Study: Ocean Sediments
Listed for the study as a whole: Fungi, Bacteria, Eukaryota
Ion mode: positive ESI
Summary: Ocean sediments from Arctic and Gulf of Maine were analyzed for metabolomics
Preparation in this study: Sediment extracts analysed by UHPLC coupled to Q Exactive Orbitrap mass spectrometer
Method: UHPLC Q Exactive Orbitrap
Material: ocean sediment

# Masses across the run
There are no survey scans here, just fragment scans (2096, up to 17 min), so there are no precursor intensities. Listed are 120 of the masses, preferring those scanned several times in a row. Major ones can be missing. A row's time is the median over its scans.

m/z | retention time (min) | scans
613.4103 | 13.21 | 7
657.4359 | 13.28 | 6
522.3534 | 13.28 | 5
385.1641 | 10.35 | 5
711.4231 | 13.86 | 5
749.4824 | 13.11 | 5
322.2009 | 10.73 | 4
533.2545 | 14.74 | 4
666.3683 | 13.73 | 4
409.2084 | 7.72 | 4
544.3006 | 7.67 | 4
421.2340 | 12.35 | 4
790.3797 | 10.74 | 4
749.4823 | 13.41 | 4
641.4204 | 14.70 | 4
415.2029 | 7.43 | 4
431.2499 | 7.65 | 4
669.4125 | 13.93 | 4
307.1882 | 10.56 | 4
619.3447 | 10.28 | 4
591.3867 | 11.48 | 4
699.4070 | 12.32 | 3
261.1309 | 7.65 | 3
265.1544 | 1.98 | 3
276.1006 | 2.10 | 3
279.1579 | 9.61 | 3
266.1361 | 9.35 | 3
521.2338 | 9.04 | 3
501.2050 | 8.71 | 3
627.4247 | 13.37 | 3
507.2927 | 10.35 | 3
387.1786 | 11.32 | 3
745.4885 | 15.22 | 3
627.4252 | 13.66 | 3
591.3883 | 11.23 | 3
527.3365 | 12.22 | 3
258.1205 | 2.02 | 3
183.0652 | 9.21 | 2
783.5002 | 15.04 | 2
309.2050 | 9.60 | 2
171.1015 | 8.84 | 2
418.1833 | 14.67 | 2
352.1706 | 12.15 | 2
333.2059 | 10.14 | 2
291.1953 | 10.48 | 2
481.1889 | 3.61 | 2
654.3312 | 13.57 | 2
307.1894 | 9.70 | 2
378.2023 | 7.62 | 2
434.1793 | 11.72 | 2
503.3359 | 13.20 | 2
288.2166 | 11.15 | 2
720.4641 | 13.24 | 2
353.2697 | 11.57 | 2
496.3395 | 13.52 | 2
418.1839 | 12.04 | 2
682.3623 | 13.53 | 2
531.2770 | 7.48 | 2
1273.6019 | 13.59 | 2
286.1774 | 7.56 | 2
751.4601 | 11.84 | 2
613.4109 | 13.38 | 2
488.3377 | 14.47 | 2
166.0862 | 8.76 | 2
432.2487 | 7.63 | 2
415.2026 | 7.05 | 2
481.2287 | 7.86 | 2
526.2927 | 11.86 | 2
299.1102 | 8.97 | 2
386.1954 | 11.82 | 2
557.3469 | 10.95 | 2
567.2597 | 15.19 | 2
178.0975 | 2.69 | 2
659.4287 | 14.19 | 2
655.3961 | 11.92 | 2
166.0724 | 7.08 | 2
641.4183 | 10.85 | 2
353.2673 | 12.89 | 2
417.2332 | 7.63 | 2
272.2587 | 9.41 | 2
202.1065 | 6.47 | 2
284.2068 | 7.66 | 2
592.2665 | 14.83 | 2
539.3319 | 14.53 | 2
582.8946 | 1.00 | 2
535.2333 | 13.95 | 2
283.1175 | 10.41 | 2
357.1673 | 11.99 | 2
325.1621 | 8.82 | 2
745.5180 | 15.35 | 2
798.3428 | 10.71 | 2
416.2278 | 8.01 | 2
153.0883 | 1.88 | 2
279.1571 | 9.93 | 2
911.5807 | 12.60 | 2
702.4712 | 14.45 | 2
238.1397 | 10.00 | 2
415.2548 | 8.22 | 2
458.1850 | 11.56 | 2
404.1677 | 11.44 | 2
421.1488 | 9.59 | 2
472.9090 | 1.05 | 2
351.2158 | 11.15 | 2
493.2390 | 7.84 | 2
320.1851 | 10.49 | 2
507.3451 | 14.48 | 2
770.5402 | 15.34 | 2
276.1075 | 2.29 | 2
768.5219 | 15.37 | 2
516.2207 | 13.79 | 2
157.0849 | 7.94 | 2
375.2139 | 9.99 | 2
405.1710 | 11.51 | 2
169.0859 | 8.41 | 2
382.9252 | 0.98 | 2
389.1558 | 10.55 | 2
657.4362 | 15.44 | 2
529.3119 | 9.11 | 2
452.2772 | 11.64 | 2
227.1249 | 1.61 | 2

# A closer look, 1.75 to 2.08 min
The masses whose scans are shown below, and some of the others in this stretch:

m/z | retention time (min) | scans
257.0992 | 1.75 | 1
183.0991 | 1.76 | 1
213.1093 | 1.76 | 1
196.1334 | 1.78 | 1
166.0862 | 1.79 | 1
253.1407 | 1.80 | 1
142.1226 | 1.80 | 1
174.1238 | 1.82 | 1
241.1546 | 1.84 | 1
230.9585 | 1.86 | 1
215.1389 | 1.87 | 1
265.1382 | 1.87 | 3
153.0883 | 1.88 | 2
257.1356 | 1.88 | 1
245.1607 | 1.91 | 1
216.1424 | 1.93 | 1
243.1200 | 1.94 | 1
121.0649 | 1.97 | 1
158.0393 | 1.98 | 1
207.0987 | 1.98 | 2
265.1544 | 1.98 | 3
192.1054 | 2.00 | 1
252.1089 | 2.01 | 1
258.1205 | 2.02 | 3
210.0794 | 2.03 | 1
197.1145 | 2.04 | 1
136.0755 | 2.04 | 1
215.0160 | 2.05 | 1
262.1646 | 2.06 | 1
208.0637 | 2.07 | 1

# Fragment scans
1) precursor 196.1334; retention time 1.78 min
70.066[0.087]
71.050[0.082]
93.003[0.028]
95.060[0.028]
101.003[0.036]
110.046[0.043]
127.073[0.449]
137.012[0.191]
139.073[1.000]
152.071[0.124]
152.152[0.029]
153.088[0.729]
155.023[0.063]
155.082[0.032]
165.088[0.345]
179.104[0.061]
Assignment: Ion formula probably C11H18NO2+. Much of the strong signal is not assigned to this ion.

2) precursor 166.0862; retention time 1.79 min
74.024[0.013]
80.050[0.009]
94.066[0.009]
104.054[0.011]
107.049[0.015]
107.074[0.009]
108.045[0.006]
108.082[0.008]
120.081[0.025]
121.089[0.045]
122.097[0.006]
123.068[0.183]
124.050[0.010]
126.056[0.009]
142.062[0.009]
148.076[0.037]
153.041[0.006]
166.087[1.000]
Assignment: Ion C9H12NO2+, likely [M+H]+ of C9H11NO2; structure open.
Fragment ions:
  74.024 = C2H4NO2+
  80.050 = C5H6N+
  94.066 = C6H8N+
  107.049 = C7H7O+
  108.082 = C7H10N+
  120.081 = C8H10N+
  121.089 = C8H11N+•
  123.068 = C7H9NO+•
  126.056 = C6H8NO2+
  148.076 = C9H10NO+
  166.087 = C9H12NO2+ (precursor)

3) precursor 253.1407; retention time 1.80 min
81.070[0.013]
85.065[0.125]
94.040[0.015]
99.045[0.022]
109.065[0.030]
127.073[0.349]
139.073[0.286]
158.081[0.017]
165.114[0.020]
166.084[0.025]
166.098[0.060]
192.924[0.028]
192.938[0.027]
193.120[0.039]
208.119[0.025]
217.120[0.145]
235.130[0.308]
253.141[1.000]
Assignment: Ion formula probably C10H17N6O2+.
Fragment ions:
  85.065 = C5H9O+
  94.040 = C4H4N3+
  99.045 = C5H7O2+
  165.114 = C8H13N4+
  166.098 = C8H12N3O+
  193.120 = C8H13N6+
  208.119 = C9H14N5O+
  217.120 = C10H13N6+
  235.130 = C10H15N6O+
  253.141 = C10H17N6O2+ (precursor)

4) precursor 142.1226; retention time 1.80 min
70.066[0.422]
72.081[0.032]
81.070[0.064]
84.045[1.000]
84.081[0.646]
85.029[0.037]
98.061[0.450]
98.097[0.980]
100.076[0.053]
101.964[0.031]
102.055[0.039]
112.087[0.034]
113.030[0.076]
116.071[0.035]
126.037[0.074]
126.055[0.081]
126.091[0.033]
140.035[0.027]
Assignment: Composition C8H16NO+; not identified further.
Fragment ions:
  70.066 = C4H8N+
  81.070 = C6H9+
  84.045 = C4H6NO+
  84.081 = C5H10N+
  98.061 = C5H8NO+
  98.097 = C6H12N+
  100.076 = C5H10NO+

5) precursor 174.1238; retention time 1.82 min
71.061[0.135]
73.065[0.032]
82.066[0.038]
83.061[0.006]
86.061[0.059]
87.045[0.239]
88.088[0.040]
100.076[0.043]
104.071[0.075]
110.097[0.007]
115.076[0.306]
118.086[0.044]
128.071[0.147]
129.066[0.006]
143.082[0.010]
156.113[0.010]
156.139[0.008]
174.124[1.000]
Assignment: Ion C7H16N3O2+, likely [M+H]+ of C7H15N3O2; structure open. Likely class: Carboxylic acids and derivatives.
Fragment ions:
  71.061 = C3H7N2+
  82.066 = C5H8N+
  86.061 = C4H8NO+
  87.045 = C4H7O2+
  88.088 = C3H10N3+
  100.076 = C5H10NO+
  104.071 = C4H10NO2+
  115.076 = C6H11O2+
  118.086 = C5H12NO2+
  128.071 = C6H10NO2+
  174.124 = C7H16N3O2+ (precursor)
Possible structures for C7H15N3O2 [M+H]+ (probability):
  CN=C(NC)NCCCC(=O)O (in silico): 0.16
  other: 0.84

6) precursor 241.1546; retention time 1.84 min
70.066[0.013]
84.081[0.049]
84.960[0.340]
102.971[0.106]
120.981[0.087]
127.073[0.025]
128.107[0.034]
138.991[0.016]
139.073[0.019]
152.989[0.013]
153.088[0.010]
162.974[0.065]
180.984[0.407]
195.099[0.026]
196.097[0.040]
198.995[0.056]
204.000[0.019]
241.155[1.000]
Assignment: Ion formula probably C12H21N2O3+. This spectrum alone may not be enough to confirm it.

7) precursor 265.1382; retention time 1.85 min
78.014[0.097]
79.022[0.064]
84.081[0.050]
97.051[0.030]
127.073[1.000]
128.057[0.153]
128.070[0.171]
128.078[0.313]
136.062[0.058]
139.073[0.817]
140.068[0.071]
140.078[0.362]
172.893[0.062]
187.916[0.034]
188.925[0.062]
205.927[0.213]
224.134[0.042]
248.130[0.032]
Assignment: [M+H]+ of C7H12N12; best candidate, uncertain: Nc1nc(N)nc(NCNc2nc(N)nc(N)n2)n1.
Possible structures for C7H12N12 [M+H]+ (probability):
  Nc1nc(N)nc(NCNc2nc(N)nc(N)n2)n1: 0.64
  other: 0.36

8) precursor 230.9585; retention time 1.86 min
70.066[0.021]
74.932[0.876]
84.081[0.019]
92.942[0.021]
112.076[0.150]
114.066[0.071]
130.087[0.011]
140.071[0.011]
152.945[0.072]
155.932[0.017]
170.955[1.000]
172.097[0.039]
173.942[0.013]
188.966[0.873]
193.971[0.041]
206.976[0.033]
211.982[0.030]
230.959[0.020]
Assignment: Likely inorganic or metal-containing ion.

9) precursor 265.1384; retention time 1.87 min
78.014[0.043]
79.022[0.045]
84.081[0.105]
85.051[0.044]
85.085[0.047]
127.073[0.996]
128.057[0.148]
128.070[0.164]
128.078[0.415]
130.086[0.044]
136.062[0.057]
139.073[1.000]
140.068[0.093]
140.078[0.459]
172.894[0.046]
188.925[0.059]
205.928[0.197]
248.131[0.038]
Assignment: [M+H]+ of C7H12N12; best candidate, uncertain: Nc1nc(N)nc(NCNc2nc(N)nc(N)n2)n1.
Possible structures for C7H12N12 [M+H]+ (probability):
  Nc1nc(N)nc(NCNc2nc(N)nc(N)n2)n1: 0.63
  other: 0.37

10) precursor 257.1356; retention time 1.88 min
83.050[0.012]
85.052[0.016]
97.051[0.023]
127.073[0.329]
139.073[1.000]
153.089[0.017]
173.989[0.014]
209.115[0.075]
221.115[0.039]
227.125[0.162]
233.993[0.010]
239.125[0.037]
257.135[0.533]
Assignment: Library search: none. Formula: undetermined. Losses from the precursor: CH2O to 227.125.

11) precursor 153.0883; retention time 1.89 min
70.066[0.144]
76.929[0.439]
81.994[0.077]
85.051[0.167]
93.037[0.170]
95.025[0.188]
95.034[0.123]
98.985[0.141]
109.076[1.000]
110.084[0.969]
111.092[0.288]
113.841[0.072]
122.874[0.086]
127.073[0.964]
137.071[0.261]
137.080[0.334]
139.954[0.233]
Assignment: Composition C5H9N6+; not identified further. This scan alone may not settle the call. Much of the strong signal is not assigned to this ion.

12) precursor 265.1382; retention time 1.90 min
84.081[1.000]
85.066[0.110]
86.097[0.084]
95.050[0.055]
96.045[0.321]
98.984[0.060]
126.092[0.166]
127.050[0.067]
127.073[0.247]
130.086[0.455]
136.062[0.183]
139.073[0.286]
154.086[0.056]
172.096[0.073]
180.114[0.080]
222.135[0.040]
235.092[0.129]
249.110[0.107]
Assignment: [M+H]+ of C7H12N12; best candidate, uncertain: Nc1nc(N)nc(NCNc2nc(N)nc(N)n2)n1. This scan alone may not settle the call.
Possible structures for C7H12N12 [M+H]+ (probability):
  Nc1nc(N)nc(NCNc2nc(N)nc(N)n2)n1: 0.58
  other: 0.42

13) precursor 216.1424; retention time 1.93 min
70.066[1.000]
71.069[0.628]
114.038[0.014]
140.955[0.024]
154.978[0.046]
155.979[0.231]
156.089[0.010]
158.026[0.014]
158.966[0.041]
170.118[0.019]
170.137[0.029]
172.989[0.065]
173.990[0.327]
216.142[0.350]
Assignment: Composition C10H19N2O3+; not identified further. The selected precursor is its M+1 isotope peak.

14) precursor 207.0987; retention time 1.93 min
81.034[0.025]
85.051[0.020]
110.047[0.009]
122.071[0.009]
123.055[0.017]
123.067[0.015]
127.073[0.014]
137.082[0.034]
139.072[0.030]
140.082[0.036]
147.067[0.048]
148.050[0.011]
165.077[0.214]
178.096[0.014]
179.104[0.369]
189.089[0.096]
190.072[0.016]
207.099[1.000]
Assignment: Ion C8H11N6O+, likely [M+H]+ of C8H10N6O; structure open.
Fragment ions:
  123.055 = C6H7N2O+
  123.067 = C5H7N4+
  137.082 = C6H9N4+
  140.082 = C6H10N3O+
  147.067 = C7H7N4+
  165.077 = C7H9N4O+
  179.104 = C7H11N6+
  189.089 = C8H9N6+
  207.099 = C8H11N6O+ (precursor)

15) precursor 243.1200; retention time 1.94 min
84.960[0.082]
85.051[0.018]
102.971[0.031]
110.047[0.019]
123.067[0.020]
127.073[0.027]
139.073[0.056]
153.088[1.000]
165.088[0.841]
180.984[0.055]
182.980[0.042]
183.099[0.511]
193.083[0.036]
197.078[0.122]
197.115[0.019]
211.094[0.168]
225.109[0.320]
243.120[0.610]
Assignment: Formula C8H14N6O3 ([M+H]+), rings plus double bonds: 5. No structure assigned.
Fragment ions:
  165.088 = C6H9N6+
  183.099 = C6H11N6O+
  197.078 = C6H9N6O2+
  211.094 = C7H11N6O2+
  225.109 = C8H13N6O2+
  243.120 = C8H15N6O3+ (precursor)

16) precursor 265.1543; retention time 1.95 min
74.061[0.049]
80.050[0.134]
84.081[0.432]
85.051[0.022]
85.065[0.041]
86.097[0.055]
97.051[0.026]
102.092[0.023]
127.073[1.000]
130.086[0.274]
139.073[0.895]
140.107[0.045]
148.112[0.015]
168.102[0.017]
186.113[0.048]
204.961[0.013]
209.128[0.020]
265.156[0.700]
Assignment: Ion formula probably C14H21N2O3+. This scan alone may not settle the call. Much of the strong signal is not assigned to this ion.

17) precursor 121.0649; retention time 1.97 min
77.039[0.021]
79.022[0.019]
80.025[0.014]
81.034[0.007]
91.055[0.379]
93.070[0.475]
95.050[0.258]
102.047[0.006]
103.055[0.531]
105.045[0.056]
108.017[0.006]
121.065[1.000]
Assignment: Composition C8H9O+; not identified further.
Fragment ions:
  91.055 = C7H7+
  93.070 = C7H9+
  95.050 = C6H7O+
  103.055 = C8H7+
  121.065 = C8H9O+ (precursor)

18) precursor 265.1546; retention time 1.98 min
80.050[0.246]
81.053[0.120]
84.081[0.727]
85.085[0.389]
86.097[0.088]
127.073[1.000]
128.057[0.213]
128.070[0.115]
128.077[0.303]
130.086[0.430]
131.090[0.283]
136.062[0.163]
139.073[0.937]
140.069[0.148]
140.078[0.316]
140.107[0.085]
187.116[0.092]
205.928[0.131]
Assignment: Ion C14H21N2O3+, likely [M]+ of C14H21N2O3; structure open. Much of the strong signal is not assigned to this ion.

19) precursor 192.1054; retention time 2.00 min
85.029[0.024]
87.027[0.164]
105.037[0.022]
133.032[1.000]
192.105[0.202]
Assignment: Composition C8H18NO2S+; not identified further.
Fragment ions:
  87.027 = C4H7S+
  133.032 = C5H9O2S+
  192.105 = C8H18NO2S+ (precursor)

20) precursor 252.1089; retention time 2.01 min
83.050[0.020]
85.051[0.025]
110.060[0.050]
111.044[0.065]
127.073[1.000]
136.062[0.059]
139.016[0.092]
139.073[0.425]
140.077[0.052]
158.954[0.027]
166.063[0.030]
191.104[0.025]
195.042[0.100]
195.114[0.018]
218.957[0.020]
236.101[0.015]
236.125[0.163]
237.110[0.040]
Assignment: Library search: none. Formula: undetermined. By mass alone: 136.062 C5H6N5+.

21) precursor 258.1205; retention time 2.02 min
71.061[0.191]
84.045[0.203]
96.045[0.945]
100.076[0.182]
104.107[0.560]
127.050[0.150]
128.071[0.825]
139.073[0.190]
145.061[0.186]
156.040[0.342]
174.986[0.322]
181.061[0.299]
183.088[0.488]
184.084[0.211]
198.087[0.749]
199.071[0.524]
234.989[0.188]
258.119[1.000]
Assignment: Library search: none. Formula: undetermined. Losses from the precursor: C2H5NO2 to 183.088. By mass alone: 145.061 C5H9N2O3+, 128.071 C6H10NO2+, 127.050 C5H7N2O2+, 104.107 C5H14NO+, 100.076 C5H10NO+, 96.045 C5H6NO+, 84.045 C4H6NO+, 71.061 C3H7N2+. Possible markers: 104.107 (choline), 84.045 (glutamate or glutamine fragment).

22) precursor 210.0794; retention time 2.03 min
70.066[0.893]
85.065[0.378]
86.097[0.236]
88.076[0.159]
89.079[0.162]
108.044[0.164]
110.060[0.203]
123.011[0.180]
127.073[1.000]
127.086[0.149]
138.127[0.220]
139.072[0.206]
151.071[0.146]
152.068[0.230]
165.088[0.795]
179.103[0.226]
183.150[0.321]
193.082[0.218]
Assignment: Ion formula probably C7H16NO4S+. Much of the strong signal is not assigned to this ion.

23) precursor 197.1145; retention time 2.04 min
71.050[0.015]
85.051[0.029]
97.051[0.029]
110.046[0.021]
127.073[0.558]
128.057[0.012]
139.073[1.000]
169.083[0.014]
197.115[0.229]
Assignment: Ion C7H13N6O+, likely [M+H]+ of C7H12N6O; structure open.
Possible structures for C7H12N6O [M+H]+ (probability):
  CC(=O)CCNc1nc(N)nc(N)n1 (in silico): 0.19
  2-N-(prop-2-enoxymethyl)-1,3,5-triazine-2,4,6-triamine, C=CCOCNc1nc(N)nc(N)n1: 0.14
  other: 0.67

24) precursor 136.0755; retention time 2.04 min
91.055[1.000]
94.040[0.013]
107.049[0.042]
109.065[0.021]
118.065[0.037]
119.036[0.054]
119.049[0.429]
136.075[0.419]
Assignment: Composition C8H10NO+; not identified further.
Fragment ions:
  91.055 = C7H7+
  107.049 = C7H7O+
  119.049 = C8H7O+
  136.075 = C8H10NO+ (precursor)

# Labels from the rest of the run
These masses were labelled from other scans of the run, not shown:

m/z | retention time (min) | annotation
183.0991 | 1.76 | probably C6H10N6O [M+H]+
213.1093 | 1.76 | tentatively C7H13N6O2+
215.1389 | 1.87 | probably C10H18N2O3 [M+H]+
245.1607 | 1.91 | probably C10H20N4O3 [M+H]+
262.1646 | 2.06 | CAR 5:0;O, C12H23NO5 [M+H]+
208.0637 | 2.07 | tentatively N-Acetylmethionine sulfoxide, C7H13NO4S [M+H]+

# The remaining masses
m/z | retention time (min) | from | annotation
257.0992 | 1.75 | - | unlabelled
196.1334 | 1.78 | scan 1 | tentatively C11H18NO2+ (the spectrum may be mixed)
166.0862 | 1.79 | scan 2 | probably C9H11NO2 [M+H]+
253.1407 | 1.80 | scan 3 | tentatively C10H17N6O2+
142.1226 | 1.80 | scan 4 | C8H16NO+
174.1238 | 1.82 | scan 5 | probably C7H15N3O2 [M+H]+
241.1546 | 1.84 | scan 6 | tentatively C12H21N2O3+
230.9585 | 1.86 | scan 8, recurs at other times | probably an inorganic or metal-containing ion (perhaps background, or a peak's tail)
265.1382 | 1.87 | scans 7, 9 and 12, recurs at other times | tentatively Nc1nc(N)nc(NCNc2nc(N)nc(N)n2)n1, C7H12N12 [M+H]+, usually a lab contaminant (perhaps background, or a peak's tail)
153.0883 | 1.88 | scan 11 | probably C5H9N6+ (the spectrum may be mixed)
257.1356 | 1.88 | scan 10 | unlabelled
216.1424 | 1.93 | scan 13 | perhaps an isotope peak of C10H19N2O3+
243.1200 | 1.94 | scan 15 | probably C8H14N6O3 [M+H]+
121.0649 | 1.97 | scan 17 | C8H9O+
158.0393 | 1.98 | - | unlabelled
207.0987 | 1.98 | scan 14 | probably C8H10N6O [M+H]+
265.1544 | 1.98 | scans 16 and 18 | probably C14H21N2O3 [M]+ (the spectrum may be mixed)
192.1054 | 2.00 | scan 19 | C8H18NO2S+
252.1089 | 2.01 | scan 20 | unlabelled
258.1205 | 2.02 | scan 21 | unlabelled
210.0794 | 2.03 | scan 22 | tentatively C7H16NO4S+ (the spectrum may be mixed)
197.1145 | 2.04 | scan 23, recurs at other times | probably C7H12N6O [M+H]+ (perhaps background, or a peak's tail)
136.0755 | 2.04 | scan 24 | C8H10NO+
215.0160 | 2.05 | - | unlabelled